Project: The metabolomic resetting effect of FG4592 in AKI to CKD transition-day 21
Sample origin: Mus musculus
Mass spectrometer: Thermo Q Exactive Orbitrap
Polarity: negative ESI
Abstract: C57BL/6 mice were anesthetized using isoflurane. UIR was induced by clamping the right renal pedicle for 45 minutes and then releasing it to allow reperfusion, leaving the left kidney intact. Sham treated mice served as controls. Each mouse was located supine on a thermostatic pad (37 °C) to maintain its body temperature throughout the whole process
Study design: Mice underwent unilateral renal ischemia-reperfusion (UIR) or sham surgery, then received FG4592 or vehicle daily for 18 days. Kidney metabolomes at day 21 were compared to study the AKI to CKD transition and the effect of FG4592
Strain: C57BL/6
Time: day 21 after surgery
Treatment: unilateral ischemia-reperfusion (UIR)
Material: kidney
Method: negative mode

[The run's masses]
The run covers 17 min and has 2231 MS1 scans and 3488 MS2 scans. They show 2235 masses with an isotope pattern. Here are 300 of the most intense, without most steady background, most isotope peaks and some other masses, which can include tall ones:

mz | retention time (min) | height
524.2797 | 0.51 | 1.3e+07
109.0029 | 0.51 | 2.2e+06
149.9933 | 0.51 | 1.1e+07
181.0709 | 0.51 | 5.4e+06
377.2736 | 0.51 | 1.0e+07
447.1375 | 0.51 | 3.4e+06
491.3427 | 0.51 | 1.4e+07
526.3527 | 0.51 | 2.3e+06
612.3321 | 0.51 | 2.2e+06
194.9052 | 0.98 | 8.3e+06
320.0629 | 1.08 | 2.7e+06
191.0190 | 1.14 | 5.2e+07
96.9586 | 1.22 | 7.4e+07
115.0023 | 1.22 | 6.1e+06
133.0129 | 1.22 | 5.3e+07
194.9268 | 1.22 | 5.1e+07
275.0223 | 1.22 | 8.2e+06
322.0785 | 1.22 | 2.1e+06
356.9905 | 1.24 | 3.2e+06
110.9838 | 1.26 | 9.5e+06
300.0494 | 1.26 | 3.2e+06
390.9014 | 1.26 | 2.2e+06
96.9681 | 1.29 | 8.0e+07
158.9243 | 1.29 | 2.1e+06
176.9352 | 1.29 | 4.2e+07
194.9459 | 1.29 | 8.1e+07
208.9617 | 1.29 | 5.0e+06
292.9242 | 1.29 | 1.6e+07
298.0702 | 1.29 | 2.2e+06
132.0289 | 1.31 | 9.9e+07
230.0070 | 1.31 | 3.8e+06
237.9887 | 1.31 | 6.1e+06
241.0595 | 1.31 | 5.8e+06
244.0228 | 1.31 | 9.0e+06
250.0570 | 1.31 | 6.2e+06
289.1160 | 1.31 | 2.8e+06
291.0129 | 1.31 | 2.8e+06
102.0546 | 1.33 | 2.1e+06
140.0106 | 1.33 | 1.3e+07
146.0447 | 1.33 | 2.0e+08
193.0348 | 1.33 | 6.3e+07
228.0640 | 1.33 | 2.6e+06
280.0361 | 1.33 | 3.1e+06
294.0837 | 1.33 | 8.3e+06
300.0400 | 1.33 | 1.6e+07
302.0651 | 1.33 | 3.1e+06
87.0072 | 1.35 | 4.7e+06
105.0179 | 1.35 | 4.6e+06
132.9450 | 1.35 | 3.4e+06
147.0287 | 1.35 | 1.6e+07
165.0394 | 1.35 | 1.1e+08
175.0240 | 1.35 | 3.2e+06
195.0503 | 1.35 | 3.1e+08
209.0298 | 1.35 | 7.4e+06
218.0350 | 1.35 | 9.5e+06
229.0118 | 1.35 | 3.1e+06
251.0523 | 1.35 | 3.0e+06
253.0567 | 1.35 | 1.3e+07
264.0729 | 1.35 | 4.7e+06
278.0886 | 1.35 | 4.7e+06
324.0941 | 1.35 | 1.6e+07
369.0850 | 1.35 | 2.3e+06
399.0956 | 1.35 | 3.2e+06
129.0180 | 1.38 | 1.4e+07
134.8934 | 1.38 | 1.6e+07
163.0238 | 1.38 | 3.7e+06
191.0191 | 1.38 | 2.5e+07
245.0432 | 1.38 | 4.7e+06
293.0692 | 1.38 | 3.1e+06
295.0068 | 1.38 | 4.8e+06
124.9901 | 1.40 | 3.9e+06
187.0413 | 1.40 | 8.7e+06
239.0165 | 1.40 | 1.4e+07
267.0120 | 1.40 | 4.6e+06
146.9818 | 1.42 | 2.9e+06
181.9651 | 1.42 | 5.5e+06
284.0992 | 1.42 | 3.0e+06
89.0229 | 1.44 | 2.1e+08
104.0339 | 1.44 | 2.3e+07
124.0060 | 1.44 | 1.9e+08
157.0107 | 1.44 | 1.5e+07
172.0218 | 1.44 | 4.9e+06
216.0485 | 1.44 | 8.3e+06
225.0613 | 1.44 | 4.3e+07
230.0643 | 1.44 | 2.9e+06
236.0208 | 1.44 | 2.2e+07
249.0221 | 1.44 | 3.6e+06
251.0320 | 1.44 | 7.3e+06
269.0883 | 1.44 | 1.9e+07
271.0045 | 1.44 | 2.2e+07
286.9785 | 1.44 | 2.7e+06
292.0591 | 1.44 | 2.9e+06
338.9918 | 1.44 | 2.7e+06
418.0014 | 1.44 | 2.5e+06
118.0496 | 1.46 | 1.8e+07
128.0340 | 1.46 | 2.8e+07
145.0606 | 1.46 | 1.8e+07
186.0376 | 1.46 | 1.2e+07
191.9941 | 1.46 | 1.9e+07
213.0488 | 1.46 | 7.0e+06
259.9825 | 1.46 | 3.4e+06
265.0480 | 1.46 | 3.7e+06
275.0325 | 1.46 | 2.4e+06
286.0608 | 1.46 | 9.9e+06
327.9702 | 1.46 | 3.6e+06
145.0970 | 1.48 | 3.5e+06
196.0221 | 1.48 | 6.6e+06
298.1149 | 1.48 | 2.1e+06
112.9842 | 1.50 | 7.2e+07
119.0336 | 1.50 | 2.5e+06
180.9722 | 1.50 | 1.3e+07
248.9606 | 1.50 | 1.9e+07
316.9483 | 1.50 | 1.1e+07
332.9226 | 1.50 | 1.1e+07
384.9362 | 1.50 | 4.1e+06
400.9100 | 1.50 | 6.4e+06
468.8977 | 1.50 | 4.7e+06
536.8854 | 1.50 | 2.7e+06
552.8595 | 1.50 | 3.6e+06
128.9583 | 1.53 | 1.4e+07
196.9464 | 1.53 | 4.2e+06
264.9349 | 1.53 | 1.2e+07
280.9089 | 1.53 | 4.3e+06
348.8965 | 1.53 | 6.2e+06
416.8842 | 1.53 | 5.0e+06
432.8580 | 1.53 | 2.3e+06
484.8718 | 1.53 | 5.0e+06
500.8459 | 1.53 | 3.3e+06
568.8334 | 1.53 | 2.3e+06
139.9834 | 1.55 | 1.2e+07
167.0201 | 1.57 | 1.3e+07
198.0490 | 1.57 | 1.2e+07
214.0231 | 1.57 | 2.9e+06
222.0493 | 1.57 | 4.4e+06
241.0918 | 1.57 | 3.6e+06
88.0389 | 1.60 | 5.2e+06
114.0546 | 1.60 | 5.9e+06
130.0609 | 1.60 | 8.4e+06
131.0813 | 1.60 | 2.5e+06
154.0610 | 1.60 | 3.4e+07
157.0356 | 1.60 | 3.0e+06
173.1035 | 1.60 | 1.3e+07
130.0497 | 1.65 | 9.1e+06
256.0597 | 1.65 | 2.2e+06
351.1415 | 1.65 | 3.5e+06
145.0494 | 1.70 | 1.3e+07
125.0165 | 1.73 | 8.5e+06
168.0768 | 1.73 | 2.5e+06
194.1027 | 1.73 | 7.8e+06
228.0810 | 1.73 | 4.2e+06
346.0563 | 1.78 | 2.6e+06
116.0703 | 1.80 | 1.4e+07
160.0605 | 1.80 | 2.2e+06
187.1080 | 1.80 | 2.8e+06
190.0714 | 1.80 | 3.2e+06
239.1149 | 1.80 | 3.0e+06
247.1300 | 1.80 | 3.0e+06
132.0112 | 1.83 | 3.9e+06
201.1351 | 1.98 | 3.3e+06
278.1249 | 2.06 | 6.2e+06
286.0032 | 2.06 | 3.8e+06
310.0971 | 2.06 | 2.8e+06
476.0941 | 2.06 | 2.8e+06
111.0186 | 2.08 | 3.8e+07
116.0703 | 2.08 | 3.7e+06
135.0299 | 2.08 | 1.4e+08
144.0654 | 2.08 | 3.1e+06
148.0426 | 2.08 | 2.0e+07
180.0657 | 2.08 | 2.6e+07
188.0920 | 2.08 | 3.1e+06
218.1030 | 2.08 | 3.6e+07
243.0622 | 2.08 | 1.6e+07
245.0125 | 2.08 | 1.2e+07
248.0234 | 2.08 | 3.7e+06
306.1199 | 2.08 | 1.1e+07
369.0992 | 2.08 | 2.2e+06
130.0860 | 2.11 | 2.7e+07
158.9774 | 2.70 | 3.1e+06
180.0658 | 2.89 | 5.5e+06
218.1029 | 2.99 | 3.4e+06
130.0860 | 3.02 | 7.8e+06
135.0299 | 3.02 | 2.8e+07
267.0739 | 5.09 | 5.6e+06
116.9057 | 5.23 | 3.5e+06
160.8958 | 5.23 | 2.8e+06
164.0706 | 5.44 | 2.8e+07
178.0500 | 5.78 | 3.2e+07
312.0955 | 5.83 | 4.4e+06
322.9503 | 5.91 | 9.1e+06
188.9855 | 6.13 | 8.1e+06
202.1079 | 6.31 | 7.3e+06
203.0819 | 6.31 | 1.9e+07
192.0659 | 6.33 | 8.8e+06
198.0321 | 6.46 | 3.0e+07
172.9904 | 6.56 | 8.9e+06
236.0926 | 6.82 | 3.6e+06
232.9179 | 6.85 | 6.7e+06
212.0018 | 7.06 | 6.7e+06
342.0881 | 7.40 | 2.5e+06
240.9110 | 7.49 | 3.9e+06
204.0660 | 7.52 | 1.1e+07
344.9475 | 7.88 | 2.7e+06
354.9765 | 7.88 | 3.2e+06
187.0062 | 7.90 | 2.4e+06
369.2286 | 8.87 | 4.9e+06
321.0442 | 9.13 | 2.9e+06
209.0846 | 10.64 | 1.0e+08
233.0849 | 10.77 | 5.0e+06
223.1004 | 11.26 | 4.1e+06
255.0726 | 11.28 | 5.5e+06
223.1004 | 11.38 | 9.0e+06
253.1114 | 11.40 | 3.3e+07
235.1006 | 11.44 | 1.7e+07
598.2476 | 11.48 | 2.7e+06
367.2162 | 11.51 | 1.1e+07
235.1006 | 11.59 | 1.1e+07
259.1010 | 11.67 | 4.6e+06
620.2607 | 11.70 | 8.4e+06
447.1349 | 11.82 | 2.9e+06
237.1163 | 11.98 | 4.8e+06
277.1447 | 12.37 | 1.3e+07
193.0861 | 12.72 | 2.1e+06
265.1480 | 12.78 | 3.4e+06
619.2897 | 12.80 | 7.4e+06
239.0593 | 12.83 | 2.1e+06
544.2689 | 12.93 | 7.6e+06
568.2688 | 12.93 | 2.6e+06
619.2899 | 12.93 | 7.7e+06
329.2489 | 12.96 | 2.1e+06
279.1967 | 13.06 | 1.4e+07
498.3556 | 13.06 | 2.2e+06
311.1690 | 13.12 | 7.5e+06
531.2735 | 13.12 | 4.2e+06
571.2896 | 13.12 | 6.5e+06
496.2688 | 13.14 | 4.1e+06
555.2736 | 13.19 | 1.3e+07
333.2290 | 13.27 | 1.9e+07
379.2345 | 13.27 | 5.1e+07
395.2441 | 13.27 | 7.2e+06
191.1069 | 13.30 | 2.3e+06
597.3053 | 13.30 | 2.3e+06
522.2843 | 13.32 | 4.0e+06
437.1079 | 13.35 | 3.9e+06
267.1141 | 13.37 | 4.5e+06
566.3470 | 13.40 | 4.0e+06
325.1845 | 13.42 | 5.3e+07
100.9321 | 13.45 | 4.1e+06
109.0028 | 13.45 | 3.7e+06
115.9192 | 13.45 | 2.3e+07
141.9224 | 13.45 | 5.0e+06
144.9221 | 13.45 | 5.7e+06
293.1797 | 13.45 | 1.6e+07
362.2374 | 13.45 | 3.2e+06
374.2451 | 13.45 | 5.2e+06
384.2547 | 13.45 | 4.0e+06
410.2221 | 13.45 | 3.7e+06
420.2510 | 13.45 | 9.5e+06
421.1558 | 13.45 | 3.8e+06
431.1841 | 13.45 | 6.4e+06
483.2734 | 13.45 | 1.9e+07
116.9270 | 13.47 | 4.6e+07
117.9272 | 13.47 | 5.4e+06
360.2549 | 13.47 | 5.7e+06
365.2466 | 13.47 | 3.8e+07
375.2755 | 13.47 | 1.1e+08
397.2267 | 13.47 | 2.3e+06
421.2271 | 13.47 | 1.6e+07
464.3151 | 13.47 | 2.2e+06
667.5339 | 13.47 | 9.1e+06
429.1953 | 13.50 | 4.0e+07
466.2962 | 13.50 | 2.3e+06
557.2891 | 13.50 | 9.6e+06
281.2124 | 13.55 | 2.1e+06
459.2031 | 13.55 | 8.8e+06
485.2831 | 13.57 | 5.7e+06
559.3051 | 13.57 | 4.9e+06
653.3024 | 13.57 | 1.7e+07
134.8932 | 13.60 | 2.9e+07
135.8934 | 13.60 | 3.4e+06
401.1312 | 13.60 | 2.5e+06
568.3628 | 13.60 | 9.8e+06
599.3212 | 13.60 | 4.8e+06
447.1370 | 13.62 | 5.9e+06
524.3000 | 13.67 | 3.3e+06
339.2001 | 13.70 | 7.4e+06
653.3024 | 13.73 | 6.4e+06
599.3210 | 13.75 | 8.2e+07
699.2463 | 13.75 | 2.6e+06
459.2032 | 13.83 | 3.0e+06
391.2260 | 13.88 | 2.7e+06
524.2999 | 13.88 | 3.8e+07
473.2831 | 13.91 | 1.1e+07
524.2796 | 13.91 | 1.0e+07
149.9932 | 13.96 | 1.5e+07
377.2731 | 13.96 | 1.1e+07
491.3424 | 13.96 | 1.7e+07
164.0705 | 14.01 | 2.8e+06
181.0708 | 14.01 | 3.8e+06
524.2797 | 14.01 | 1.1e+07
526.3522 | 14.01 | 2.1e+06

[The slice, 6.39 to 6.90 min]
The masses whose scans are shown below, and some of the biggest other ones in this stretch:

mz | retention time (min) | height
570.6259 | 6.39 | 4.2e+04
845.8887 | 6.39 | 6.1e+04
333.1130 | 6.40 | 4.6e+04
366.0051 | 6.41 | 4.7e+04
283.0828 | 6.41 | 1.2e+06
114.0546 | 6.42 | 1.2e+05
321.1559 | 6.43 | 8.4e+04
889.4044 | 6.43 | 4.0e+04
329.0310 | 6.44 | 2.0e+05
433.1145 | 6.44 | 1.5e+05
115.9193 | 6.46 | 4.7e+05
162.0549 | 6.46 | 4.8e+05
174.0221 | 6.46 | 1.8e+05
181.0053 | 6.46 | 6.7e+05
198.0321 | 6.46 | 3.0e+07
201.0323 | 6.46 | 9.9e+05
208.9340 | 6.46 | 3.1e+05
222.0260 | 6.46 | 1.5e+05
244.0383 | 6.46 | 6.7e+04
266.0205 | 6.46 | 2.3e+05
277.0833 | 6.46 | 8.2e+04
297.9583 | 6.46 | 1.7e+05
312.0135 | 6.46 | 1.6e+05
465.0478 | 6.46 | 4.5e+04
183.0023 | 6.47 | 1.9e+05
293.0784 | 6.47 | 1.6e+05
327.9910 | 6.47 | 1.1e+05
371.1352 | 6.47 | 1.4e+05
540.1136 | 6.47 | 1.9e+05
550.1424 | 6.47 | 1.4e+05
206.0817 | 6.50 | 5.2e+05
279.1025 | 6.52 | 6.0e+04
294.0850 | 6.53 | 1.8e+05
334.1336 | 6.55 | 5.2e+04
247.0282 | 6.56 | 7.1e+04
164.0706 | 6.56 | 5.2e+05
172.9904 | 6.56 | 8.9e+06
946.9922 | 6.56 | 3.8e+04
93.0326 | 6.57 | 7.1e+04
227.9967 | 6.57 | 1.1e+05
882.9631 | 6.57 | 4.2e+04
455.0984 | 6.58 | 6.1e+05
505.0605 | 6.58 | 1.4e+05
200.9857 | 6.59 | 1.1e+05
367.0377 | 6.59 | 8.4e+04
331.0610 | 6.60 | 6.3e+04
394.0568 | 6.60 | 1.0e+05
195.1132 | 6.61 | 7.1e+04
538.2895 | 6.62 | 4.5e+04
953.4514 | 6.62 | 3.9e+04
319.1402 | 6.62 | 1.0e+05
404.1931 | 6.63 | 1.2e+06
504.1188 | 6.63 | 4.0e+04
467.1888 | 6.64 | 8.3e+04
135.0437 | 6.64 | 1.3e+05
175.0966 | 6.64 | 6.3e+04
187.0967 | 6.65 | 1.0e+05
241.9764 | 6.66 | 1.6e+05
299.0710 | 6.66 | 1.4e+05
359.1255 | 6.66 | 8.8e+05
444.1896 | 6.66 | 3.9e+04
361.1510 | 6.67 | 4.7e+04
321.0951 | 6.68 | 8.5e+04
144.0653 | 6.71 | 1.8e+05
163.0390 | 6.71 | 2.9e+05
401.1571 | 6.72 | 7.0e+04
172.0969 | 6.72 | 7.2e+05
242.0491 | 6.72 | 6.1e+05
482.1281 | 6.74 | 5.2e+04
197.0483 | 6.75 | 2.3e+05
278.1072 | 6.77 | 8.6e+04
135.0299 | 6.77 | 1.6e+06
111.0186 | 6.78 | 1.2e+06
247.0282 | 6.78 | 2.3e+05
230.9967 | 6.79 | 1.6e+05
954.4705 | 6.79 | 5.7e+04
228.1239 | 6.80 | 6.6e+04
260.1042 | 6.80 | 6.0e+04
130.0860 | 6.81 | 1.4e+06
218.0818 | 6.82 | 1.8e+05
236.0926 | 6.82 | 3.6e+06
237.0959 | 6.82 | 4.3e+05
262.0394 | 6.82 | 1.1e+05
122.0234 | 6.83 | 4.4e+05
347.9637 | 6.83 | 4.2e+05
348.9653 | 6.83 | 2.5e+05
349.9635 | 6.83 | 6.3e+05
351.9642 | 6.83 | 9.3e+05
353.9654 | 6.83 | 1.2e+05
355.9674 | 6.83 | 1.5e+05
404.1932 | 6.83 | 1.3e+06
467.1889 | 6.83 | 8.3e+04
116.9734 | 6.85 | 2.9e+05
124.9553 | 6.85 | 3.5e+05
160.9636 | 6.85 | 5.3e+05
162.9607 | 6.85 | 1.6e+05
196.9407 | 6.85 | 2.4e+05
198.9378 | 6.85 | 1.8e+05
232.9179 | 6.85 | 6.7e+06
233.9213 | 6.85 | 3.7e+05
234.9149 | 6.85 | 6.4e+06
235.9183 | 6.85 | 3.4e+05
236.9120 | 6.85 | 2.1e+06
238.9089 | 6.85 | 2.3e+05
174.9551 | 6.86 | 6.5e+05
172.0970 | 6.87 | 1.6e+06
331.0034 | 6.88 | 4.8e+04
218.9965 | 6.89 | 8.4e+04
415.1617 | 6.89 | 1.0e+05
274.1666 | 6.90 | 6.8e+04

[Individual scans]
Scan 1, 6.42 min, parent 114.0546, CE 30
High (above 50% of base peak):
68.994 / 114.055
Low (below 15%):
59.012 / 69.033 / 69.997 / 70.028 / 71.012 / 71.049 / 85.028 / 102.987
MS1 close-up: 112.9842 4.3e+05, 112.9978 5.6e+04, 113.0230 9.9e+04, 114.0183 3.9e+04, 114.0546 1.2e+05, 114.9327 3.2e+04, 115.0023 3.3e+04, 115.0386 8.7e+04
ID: C5H8NO2-; most likely C5H9NO2 as [M-H]-. No structure assigned. Much of the strong signal is not assigned to this ion.

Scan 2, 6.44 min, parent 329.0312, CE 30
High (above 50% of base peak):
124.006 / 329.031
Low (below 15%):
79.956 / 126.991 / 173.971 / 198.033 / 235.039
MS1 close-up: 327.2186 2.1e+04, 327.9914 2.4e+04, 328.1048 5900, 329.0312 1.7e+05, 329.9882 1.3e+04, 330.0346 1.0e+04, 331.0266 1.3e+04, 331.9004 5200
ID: C9H17N2O5S3-; most likely C9H18N2O5S3 as [M-H]-. No structure assigned. (p = 0.83). Class: Carboxylic acids and derivatives.
Possible structures for C9H18N2O5S3 [M-H]- (probability):
  CSCSCC(NC(C)=O)C(=O)NCCS(=O)(=O)O: 0.48
  not listed: 0.52
Fragment ions:
  m/z 329.031 C9H17N2O5S3- (precursor)
  m/z 124.006 C2H6NO3S-

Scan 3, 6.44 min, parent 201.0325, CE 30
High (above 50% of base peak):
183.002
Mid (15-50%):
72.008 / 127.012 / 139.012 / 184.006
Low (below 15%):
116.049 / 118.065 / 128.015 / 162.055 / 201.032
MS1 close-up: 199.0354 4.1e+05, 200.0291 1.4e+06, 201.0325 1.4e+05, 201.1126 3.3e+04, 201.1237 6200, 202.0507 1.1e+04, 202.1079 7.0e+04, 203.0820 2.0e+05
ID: Fragments with one fitting formula: 139.012 C5H3N2O3-, 72.008 C2H2NO2-.

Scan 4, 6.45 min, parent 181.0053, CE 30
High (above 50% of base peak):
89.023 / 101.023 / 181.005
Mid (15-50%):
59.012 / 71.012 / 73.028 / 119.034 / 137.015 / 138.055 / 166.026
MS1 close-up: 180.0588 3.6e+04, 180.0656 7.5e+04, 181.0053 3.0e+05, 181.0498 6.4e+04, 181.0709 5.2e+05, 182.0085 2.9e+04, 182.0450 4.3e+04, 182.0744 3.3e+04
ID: Composition C9H6ClO2-; not identified further. The spectrum may be mixed.

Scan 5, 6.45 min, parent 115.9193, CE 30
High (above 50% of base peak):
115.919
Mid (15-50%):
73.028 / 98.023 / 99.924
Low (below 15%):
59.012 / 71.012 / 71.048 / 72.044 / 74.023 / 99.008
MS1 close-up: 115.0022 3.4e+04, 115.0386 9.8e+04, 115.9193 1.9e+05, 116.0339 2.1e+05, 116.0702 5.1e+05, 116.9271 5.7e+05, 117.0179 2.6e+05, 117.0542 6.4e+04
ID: Unknown. The spectrum may be mixed.

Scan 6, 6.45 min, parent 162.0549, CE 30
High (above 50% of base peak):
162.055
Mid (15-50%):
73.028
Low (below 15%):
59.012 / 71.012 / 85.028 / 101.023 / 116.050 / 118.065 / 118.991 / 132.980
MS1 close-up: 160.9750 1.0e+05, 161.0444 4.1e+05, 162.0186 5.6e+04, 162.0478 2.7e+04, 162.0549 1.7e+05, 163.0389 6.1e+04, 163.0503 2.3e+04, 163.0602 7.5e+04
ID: Precursor loses CO2 to 118.065, CH2O2 to 116.050.

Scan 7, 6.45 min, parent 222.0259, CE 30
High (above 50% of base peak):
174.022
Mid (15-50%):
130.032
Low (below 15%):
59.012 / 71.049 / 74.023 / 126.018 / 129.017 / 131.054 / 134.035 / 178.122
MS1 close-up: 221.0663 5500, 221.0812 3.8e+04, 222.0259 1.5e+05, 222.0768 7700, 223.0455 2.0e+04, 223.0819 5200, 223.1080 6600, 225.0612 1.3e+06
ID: Formula candidates: C7H12NO3S2-, score 0.56; C6H8NO8-, score 0.44. If right, neutral C7H13NO3S2, [M-H]-. If C7H12NO3S2-: assigned product ions: 174.022 C6H8NO3S-, 130.032 C5H8NOS-, 126.018 C5H4NO3-. Precursor loses CH4S to 174.022.

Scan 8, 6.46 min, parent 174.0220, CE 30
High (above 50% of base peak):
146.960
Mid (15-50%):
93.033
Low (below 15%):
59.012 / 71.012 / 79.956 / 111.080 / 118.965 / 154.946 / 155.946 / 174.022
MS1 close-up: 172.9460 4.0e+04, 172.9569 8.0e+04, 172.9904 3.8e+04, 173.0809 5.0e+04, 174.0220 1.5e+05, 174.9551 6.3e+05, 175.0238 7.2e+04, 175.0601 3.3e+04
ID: Fragments with one fitting formula: 71.012 C3H3O2-, 59.012 C2H3O2-.

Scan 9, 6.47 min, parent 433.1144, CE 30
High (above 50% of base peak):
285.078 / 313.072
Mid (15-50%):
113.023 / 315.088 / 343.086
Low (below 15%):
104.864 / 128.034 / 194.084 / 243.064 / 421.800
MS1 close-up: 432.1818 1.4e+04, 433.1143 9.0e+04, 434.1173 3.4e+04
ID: C21H21O10-; most likely C21H22O10 as [M-H]-. No structure assigned.

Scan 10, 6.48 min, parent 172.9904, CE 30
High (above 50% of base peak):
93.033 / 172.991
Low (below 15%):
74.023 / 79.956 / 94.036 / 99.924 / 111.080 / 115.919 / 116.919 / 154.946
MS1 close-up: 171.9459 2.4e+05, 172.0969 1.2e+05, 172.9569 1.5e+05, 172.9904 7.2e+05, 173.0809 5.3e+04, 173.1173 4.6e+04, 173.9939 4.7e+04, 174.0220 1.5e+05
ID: Formula candidates: C6H5O4S-, score 0.87. If right, neutral C6H6O4S, [M-H]-. Precursor loses SO3 to 93.033.

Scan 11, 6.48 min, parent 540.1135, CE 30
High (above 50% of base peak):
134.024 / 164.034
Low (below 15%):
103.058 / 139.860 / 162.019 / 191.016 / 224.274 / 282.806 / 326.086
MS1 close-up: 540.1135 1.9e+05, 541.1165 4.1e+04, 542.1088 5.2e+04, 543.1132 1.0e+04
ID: Formula candidates: C26H22NO12-, score 0.50. If right, neutral C26H23NO12, [M-H]-. If C26H22NO12-: fragment formulas: 326.086 C14H16NO8-, 191.016 C6H7O7-, 164.034 C8H6NO3-, 134.024 C7H4NO2-.

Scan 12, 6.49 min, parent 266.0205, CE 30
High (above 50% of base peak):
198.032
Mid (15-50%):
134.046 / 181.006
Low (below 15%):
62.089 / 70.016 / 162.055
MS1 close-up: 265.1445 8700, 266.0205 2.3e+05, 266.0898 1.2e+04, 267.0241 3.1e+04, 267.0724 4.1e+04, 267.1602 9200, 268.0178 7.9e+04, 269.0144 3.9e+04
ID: Formula candidates: C12H9ClNO4-, score 0.40; C10H8N3O4S-, score 0.20.

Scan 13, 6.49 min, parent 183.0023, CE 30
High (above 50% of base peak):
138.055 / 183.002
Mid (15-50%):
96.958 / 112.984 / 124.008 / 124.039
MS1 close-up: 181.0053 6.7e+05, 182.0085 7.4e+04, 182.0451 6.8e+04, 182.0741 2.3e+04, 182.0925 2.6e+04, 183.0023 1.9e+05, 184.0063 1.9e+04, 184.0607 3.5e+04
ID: Ion formula probably C9H6ClO2-. What was isolated is the M+2 isotope of that ion.

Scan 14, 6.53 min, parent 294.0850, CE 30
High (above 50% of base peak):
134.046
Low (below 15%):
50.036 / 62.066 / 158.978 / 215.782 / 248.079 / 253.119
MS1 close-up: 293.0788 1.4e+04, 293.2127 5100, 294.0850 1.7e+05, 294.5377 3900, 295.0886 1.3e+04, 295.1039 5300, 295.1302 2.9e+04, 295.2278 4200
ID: Formula candidates: C7H22NO7P2-, score 0.22.

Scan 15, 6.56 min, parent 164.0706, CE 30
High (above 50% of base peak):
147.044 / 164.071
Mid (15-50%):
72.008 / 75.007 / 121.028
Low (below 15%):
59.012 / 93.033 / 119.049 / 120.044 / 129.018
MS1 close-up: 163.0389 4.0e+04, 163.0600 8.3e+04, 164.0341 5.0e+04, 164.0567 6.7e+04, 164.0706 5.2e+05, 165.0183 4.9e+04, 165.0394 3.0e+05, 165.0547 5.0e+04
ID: [M-H]- of C9H11NO2; probably Phenylalanine, NC(Cc1ccccc1)C(=O)O or a near isomer. (p = 0.77). Class: Carboxylic acids and derivatives.
Possible structures for C9H11NO2 [M-H]- (probability):
  Phenylalanine, NC(Cc1ccccc1)C(=O)O: 0.48
  not listed: 0.52
Fragment ions:
  m/z 164.071 C9H10NO2- (precursor)
  m/z 147.044 C9H7O2-
  m/z 121.028 C7H5O2-
  m/z 120.044 C7H6NO-
  m/z 119.049 C8H7O-
  m/z 93.033 C6H5O-
  m/z 72.008 C2H2NO2-
  m/z 59.012 C2H3O2-

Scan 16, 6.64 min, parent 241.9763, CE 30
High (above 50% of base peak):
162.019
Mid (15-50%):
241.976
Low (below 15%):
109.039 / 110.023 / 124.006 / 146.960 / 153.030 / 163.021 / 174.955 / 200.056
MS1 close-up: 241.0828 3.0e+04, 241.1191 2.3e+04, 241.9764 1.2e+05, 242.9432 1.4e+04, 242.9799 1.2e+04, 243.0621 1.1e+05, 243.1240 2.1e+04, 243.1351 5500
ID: Ion formula probably C8H4NO6S-. (p = 0.65).
Possible structures for C8H5NO6S [M-H]- (probability):
  (2,3-dioxo-1H-indol-5-yl) hydrogen sulfate, O=C1Nc2ccc(OS(=O)(=O)O)cc2C1=O: 0.19
  O=C1NC(=O)c2cc(OS(=O)(=O)O)ccc21 (in silico): 0.03
  not listed: 0.78
Fragment ions:
  m/z 241.976 C8H4NO6S- (precursor)
  m/z 110.023 C5H4NO2-

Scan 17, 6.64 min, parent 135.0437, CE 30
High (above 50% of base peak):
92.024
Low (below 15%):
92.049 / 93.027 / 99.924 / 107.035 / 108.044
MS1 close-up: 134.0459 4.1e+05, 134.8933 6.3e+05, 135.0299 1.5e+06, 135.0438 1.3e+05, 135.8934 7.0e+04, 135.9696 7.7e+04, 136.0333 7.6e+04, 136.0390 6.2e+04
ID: C8H7O2-; most likely C8H8O2 as [M-H]-. No structure assigned. The spectrum may be mixed.

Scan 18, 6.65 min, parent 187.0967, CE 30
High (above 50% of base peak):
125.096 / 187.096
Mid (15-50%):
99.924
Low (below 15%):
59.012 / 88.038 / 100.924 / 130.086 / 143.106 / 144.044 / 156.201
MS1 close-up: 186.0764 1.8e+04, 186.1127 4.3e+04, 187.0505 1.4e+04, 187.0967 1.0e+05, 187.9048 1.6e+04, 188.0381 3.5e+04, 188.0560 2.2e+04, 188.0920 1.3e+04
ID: [M-H]- of C9H16O4; best candidate, uncertain: Azelaic acid, O=C(O)CCCCCCCC(=O)O. (p = 0.53). Class: Fatty Acyls.
Possible structures for C9H16O4 [M-H]- (probability):
  Azelaic acid, O=C(O)CCCCCCCC(=O)O: 0.53
  3-ethylheptanedioic acid, CCC(CCCC(=O)O)CC(=O)O: 0.06
  3,4-dimethylheptanedioic acid, CC(CCC(=O)O)C(C)CC(=O)O: 0.05
  not listed: 0.36
Fragment ions:
  m/z 187.096 C9H15O4- (precursor)
  m/z 143.106 C8H15O2-
  m/z 125.096 C8H13O-
  m/z 59.012 C2H3O2-

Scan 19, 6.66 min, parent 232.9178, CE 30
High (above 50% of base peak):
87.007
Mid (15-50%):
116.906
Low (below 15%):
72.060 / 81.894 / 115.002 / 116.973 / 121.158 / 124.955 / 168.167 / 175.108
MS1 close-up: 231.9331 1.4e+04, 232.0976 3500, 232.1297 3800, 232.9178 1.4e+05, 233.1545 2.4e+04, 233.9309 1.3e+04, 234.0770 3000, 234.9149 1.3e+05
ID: Formula candidates: C4H4Cl2O5P-, score 0.32.

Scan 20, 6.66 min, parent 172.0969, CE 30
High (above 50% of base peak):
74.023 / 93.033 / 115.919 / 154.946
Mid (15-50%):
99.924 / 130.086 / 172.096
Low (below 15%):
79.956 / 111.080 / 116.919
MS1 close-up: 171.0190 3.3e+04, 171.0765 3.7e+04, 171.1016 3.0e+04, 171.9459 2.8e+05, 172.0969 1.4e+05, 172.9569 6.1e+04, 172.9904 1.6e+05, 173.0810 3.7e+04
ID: C8H14NO3-; most likely C8H15NO3 as [M-H]-. No structure assigned. The spectrum may be mixed.

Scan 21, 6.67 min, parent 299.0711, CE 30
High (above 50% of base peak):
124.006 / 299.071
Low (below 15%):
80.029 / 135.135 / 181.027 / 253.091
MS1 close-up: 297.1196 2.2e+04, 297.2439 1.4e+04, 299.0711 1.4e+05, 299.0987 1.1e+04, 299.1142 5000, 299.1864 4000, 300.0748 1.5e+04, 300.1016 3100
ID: Formula candidates: C12H15N2O5S-, score 0.08.

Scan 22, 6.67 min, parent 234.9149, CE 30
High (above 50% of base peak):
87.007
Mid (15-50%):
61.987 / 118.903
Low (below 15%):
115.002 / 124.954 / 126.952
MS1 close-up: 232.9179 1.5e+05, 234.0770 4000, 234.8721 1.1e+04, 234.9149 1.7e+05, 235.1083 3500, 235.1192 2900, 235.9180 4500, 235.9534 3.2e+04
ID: No annotation.

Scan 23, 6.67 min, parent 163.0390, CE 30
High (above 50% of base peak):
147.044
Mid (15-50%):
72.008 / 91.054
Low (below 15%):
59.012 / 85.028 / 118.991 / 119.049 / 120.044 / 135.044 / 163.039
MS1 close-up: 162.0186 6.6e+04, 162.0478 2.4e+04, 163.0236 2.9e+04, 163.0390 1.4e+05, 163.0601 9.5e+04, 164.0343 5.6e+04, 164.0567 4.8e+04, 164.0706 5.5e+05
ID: C9H7O3-; most likely C9H8O3 as [M-H]-. No structure assigned. The spectrum may be mixed.

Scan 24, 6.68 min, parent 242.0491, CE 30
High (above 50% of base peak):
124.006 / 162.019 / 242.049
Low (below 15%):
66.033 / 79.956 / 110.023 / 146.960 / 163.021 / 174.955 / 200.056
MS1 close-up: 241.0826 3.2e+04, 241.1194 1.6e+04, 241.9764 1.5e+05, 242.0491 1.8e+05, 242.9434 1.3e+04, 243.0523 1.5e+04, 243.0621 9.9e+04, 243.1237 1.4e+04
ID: Likely phenylacetyltaurine, O=C(Cc1ccccc1)NCCS(=O)(=O)O (C10H13NO4S, [M-H]-). (p = 0.74). Class: Benzene and substituted derivatives.
Possible structures for C10H13NO4S [M-H]- (probability):
  phenylacetyltaurine, O=C(Cc1ccccc1)NCCS(=O)(=O)O: 0.74
  not listed: 0.26
Fragment ions:
  m/z 242.049 C10H12NO4S- (precursor)
  m/z 124.006 C2H6NO3S- taurine
  m/z 110.023 C5H4NO2-

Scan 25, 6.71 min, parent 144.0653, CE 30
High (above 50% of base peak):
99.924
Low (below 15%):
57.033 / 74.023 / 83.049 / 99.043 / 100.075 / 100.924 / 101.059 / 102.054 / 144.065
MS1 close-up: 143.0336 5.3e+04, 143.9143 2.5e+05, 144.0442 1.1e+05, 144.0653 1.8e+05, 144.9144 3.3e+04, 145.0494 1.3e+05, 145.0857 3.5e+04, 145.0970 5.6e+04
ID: Composition C6H10NO3-; not identified further. Much of the strong signal is not assigned to this ion. The spectrum may be mixed.

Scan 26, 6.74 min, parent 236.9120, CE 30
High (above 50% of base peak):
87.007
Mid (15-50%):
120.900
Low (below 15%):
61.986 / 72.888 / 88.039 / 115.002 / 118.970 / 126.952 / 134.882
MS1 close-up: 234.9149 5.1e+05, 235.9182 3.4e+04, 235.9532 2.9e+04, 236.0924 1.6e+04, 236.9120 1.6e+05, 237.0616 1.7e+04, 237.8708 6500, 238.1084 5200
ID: No annotation.

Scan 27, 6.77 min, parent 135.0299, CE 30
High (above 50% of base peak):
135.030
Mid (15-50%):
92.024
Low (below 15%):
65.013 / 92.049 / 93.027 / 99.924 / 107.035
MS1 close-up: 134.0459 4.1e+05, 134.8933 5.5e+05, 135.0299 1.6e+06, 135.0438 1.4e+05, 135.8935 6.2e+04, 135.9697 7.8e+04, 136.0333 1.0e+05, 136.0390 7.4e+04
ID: Composition C5H3N4O-; not identified further. (p = 0.98). Class: Imidazopyrimidines. This scan alone may not settle the call.
Fragment ions:
  m/z 135.030 C5H3N4O- (precursor)
  m/z 107.035 C4H3N4-
  m/z 92.024 C4H2N3-

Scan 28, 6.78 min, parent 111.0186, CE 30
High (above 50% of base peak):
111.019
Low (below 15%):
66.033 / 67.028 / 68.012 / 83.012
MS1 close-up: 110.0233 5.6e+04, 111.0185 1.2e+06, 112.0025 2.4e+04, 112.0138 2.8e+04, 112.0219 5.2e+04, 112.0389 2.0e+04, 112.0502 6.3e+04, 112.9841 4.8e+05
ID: C4H3N2O2-; most likely C4H4N2O2 as [M-H]-. No structure assigned.

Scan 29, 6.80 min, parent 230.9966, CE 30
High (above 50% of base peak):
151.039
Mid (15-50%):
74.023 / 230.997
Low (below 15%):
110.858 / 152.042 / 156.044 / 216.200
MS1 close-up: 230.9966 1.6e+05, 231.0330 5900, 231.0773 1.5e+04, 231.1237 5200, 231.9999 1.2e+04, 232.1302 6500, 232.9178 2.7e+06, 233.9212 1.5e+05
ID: Precursor loses SO3 to 151.039.

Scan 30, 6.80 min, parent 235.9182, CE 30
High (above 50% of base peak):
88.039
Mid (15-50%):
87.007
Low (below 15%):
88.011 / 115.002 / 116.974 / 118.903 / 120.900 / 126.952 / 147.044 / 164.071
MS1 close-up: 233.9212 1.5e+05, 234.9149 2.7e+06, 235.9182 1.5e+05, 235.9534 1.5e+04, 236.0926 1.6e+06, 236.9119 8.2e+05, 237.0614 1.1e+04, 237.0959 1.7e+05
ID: Unknown. The spectrum may be mixed.

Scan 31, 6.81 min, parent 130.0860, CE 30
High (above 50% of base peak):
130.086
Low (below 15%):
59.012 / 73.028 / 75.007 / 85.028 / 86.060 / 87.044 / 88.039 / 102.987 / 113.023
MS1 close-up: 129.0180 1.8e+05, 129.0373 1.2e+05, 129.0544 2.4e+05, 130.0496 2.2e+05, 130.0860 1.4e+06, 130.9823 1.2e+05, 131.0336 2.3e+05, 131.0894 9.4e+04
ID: C6H12NO2-; most likely C6H13NO2 as [M-H]-. No structure assigned. (p = 0.86).
Fragment ions:
  m/z 130.086 C6H12NO2- (precursor)
  m/z 88.039 C3H6NO2-
  m/z 87.044 C4H7O2-
  m/z 86.060 C4H8NO-
  m/z 85.028 C4H5O2-
  m/z 73.028 C3H5O2-
  m/z 59.012 C2H3O2-

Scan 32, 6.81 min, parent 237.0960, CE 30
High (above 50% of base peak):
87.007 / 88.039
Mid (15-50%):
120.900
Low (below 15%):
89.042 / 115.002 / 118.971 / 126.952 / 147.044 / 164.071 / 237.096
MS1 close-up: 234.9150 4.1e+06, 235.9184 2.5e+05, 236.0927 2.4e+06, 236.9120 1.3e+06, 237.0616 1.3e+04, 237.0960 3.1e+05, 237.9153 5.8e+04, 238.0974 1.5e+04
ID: C12H14NO4-; most likely C12H15NO4 as [M-H]-. No structure assigned. What was isolated is the M+1 isotope of that ion. (p = 0.88) The spectrum may be mixed.

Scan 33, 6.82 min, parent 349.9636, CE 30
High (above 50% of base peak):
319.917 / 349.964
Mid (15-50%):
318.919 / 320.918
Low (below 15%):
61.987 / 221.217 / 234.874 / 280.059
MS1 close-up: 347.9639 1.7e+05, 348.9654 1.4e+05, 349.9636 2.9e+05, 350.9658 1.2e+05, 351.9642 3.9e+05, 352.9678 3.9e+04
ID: Likely inorganic or metal-containing ion. (p = 0.80)

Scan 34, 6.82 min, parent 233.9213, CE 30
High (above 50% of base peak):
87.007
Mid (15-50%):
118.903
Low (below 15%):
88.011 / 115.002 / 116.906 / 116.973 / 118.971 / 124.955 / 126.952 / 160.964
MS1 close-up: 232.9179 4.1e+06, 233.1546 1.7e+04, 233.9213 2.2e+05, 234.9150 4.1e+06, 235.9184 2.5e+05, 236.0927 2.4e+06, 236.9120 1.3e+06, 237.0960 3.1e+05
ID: No confident match or formula.

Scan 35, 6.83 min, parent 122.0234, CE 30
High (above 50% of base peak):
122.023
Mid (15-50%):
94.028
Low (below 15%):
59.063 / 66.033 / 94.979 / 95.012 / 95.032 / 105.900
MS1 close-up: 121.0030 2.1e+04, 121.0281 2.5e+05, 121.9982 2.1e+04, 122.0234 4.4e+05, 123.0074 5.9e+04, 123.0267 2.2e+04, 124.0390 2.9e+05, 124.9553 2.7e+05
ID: C6H4NO2-; most likely C6H5NO2 as [M-H]-. No structure assigned. (p = 0.89).
Fragment ions:
  m/z 122.023 C6H4NO2- (precursor)
  m/z 95.012 C5H3O2-
  m/z 94.028 C5H4NO-

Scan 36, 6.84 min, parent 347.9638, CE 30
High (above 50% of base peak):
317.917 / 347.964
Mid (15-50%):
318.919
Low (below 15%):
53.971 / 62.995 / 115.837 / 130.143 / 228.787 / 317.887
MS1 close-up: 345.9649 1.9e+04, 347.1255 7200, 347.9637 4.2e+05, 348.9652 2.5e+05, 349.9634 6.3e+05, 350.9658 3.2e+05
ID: Likely inorganic or metal-containing ion. (p = 0.65)

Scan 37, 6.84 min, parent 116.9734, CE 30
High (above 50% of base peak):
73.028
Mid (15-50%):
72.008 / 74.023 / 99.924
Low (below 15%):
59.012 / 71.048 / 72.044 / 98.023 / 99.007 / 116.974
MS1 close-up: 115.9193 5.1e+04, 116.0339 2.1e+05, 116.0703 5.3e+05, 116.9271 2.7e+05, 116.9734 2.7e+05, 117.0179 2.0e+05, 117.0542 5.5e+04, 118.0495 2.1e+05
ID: Not annotated. The spectrum may be mixed.

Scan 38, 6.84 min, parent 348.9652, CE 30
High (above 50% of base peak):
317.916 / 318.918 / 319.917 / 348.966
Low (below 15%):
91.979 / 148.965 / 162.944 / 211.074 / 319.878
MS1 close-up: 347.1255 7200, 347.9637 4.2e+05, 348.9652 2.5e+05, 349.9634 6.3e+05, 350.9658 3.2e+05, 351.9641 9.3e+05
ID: Likely metal adduct ion. (p = 0.52)

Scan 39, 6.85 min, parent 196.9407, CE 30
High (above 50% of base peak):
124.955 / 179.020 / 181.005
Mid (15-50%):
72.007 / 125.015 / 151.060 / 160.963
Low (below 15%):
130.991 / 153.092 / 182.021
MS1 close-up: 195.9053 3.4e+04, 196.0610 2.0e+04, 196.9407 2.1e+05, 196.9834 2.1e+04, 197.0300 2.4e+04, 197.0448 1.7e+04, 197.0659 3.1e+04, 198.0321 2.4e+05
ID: C5H3Cl2O4-; most likely C5H4Cl2O4 as [M-H]-. No structure assigned.

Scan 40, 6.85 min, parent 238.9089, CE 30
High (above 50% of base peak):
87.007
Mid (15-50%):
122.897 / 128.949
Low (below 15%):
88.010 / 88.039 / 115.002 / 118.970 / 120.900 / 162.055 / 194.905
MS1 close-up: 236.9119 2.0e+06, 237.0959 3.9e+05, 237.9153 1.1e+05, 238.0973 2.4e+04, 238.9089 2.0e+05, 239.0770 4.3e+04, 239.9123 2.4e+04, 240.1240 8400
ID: No confident match or formula.

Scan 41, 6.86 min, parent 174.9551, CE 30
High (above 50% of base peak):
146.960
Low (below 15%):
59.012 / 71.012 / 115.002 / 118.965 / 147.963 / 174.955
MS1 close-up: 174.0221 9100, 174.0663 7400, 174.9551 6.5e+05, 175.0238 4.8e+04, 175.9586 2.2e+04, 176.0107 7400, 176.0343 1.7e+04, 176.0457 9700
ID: Likely inorganic or metal-containing ion. (p = 0.80)

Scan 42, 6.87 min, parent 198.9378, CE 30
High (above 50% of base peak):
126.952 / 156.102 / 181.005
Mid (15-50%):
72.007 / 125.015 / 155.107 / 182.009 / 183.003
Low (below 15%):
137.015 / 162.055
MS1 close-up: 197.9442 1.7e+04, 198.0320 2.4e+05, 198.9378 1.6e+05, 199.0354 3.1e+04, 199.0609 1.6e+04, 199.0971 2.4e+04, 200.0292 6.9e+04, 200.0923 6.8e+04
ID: Ion formula probably C5H3Cl2O4-. What was isolated is the M+2 isotope of that ion.

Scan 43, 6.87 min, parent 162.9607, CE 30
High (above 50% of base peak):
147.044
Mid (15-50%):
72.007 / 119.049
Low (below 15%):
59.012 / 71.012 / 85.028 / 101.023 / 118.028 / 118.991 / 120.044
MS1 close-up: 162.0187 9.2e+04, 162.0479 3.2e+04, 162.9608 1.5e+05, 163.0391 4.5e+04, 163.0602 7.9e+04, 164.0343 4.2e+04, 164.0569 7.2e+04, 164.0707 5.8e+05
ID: No annotation. The spectrum may be mixed.

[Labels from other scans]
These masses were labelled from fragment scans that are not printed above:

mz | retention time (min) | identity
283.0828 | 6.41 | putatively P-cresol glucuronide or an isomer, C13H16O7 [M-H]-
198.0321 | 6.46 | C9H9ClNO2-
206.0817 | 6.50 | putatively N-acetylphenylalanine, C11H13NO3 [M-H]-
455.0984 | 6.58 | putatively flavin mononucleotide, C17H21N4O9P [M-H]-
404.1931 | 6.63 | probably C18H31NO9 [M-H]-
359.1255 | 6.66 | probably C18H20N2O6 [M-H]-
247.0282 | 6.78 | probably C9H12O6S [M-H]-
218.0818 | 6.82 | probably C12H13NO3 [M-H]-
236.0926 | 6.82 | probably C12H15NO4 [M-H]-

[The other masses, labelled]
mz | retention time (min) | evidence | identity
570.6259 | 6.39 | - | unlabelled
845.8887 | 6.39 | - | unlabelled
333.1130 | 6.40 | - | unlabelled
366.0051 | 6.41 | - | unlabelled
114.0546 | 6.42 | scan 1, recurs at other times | probably C5H9NO2 [M-H]- (the spectrum may be mixed) (perhaps background, or a peak's tail)
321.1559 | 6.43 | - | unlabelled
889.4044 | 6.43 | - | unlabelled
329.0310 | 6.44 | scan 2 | probably C9H18N2O5S3 [M-H]-
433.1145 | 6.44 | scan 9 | probably C21H22O10 [M-H]-
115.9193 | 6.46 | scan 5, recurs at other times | unlabelled (perhaps background, or a peak's tail)
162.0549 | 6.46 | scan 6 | unlabelled
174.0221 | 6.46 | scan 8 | unlabelled
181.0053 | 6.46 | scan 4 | probably C9H6ClO2- (the spectrum may be mixed)
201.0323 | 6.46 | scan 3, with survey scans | probably an isotope peak of 198.0321
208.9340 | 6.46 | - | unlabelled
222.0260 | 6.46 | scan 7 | unlabelled
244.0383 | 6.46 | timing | probably [M+HCOO]- of the molecule that gives 198.0321 (C9H10ClNO2)
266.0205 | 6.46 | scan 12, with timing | probably [M-H+HCOONa]- of the molecule that gives 198.0321 (C9H10ClNO2)
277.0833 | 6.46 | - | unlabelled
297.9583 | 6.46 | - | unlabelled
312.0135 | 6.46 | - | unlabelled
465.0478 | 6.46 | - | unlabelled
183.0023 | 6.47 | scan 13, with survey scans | probably an isotope peak of 181.0053
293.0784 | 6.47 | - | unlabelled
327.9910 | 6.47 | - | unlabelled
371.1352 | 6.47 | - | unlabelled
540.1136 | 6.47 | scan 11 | unlabelled
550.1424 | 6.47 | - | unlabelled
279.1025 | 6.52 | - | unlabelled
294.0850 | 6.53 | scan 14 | unlabelled
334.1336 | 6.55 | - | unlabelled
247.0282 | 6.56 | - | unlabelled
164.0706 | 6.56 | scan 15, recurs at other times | likely Phenylalanine or an isomer, C9H11NO2 [M-H]- (perhaps background, or a peak's tail)
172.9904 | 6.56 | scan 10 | unlabelled
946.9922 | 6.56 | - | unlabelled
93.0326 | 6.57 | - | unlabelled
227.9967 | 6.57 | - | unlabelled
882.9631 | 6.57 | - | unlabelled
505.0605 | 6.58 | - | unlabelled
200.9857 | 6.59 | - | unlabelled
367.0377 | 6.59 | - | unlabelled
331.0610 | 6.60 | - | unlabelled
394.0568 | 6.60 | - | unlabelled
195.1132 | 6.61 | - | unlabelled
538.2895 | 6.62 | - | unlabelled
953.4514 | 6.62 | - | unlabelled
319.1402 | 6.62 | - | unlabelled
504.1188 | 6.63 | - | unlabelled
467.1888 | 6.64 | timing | probably [M+NO3]- of the molecule that gives 404.1931 (C18H31NO9)
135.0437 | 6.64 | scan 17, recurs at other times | probably C8H8O2 [M-H]- (the spectrum may be mixed) (perhaps background, or a peak's tail)
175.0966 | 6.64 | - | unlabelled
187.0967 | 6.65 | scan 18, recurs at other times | tentatively Azelaic acid, C9H16O4 [M-H]- (perhaps background, or a peak's tail)
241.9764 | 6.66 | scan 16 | tentatively C8H4NO6S-
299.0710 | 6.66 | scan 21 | unlabelled
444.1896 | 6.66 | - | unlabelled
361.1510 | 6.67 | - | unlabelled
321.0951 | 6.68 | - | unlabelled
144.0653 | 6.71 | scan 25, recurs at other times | probably C6H10NO3- (the spectrum may be mixed) (perhaps background, or a peak's tail)
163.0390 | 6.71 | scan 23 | probably C9H8O3 [M-H]- (the spectrum may be mixed)
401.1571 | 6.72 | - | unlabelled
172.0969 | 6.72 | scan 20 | probably C8H15NO3 [M-H]- (the spectrum may be mixed)
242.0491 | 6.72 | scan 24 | likely phenylacetyltaurine, C10H13NO4S [M-H]-
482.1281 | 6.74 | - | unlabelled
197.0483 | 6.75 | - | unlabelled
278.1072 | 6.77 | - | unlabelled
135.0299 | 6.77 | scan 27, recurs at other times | probably C5H3N4O- (perhaps background, or a peak's tail)
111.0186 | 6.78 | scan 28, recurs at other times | probably C4H4N2O2 [M-H]- (perhaps background, or a peak's tail)
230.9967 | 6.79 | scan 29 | unlabelled
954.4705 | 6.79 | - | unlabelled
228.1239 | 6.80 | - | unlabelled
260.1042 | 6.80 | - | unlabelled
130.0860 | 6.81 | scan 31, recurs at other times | probably C6H13NO2 [M-H]- (perhaps background, or a peak's tail)
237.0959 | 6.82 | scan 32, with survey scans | probably an isotope peak of 236.0926
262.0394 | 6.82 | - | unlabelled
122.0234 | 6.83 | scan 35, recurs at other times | probably C6H5NO2 [M-H]- (perhaps background, or a peak's tail)
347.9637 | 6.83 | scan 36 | probably an inorganic or metal-containing ion
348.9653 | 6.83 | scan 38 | probably a metal adduct ion
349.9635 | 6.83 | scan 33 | probably an inorganic or metal-containing ion
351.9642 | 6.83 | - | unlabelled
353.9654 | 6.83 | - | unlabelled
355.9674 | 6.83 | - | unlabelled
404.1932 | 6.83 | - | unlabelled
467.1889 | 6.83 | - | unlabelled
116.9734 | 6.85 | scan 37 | unlabelled
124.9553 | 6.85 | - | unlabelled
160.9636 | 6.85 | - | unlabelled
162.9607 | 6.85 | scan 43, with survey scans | probably an isotope peak of 160.9636
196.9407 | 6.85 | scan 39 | probably C5H4Cl2O4 [M-H]-
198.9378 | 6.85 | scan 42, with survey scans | probably an isotope peak of 196.9407
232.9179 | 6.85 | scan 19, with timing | probably [M+Cl]- of the molecule that gives 196.9407 (C5H4Cl2O4)
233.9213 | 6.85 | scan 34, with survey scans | probably an isotope peak of 232.9179
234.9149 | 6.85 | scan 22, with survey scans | probably an isotope peak of 232.9179
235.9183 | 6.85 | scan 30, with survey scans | probably an isotope peak of 232.9179
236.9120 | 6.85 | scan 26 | unlabelled
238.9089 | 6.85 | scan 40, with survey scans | probably an isotope peak of 236.9120
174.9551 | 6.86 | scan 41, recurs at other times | probably an inorganic or metal-containing ion (perhaps background, or a peak's tail)
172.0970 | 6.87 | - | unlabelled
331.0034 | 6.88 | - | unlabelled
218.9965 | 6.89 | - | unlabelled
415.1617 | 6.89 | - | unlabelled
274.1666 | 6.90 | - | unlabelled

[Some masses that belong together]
- At 6.46 min, 3 masses probably come from one molecule, C9H10ClNO2: 198.0321 [M-H]-, 244.0383 [M+HCOO]- and 266.0205 [M-H+HCOONa]-.
- At 6.63 min, 2 masses probably come from one molecule, C18H31NO9: 404.1931 [M-H]- and 467.1888 [M+NO3]-.
- At 6.85 min, 2 masses probably come from one molecule, C5H4Cl2O4: 196.9407 [M-H]- and 232.9179 [M+Cl]-.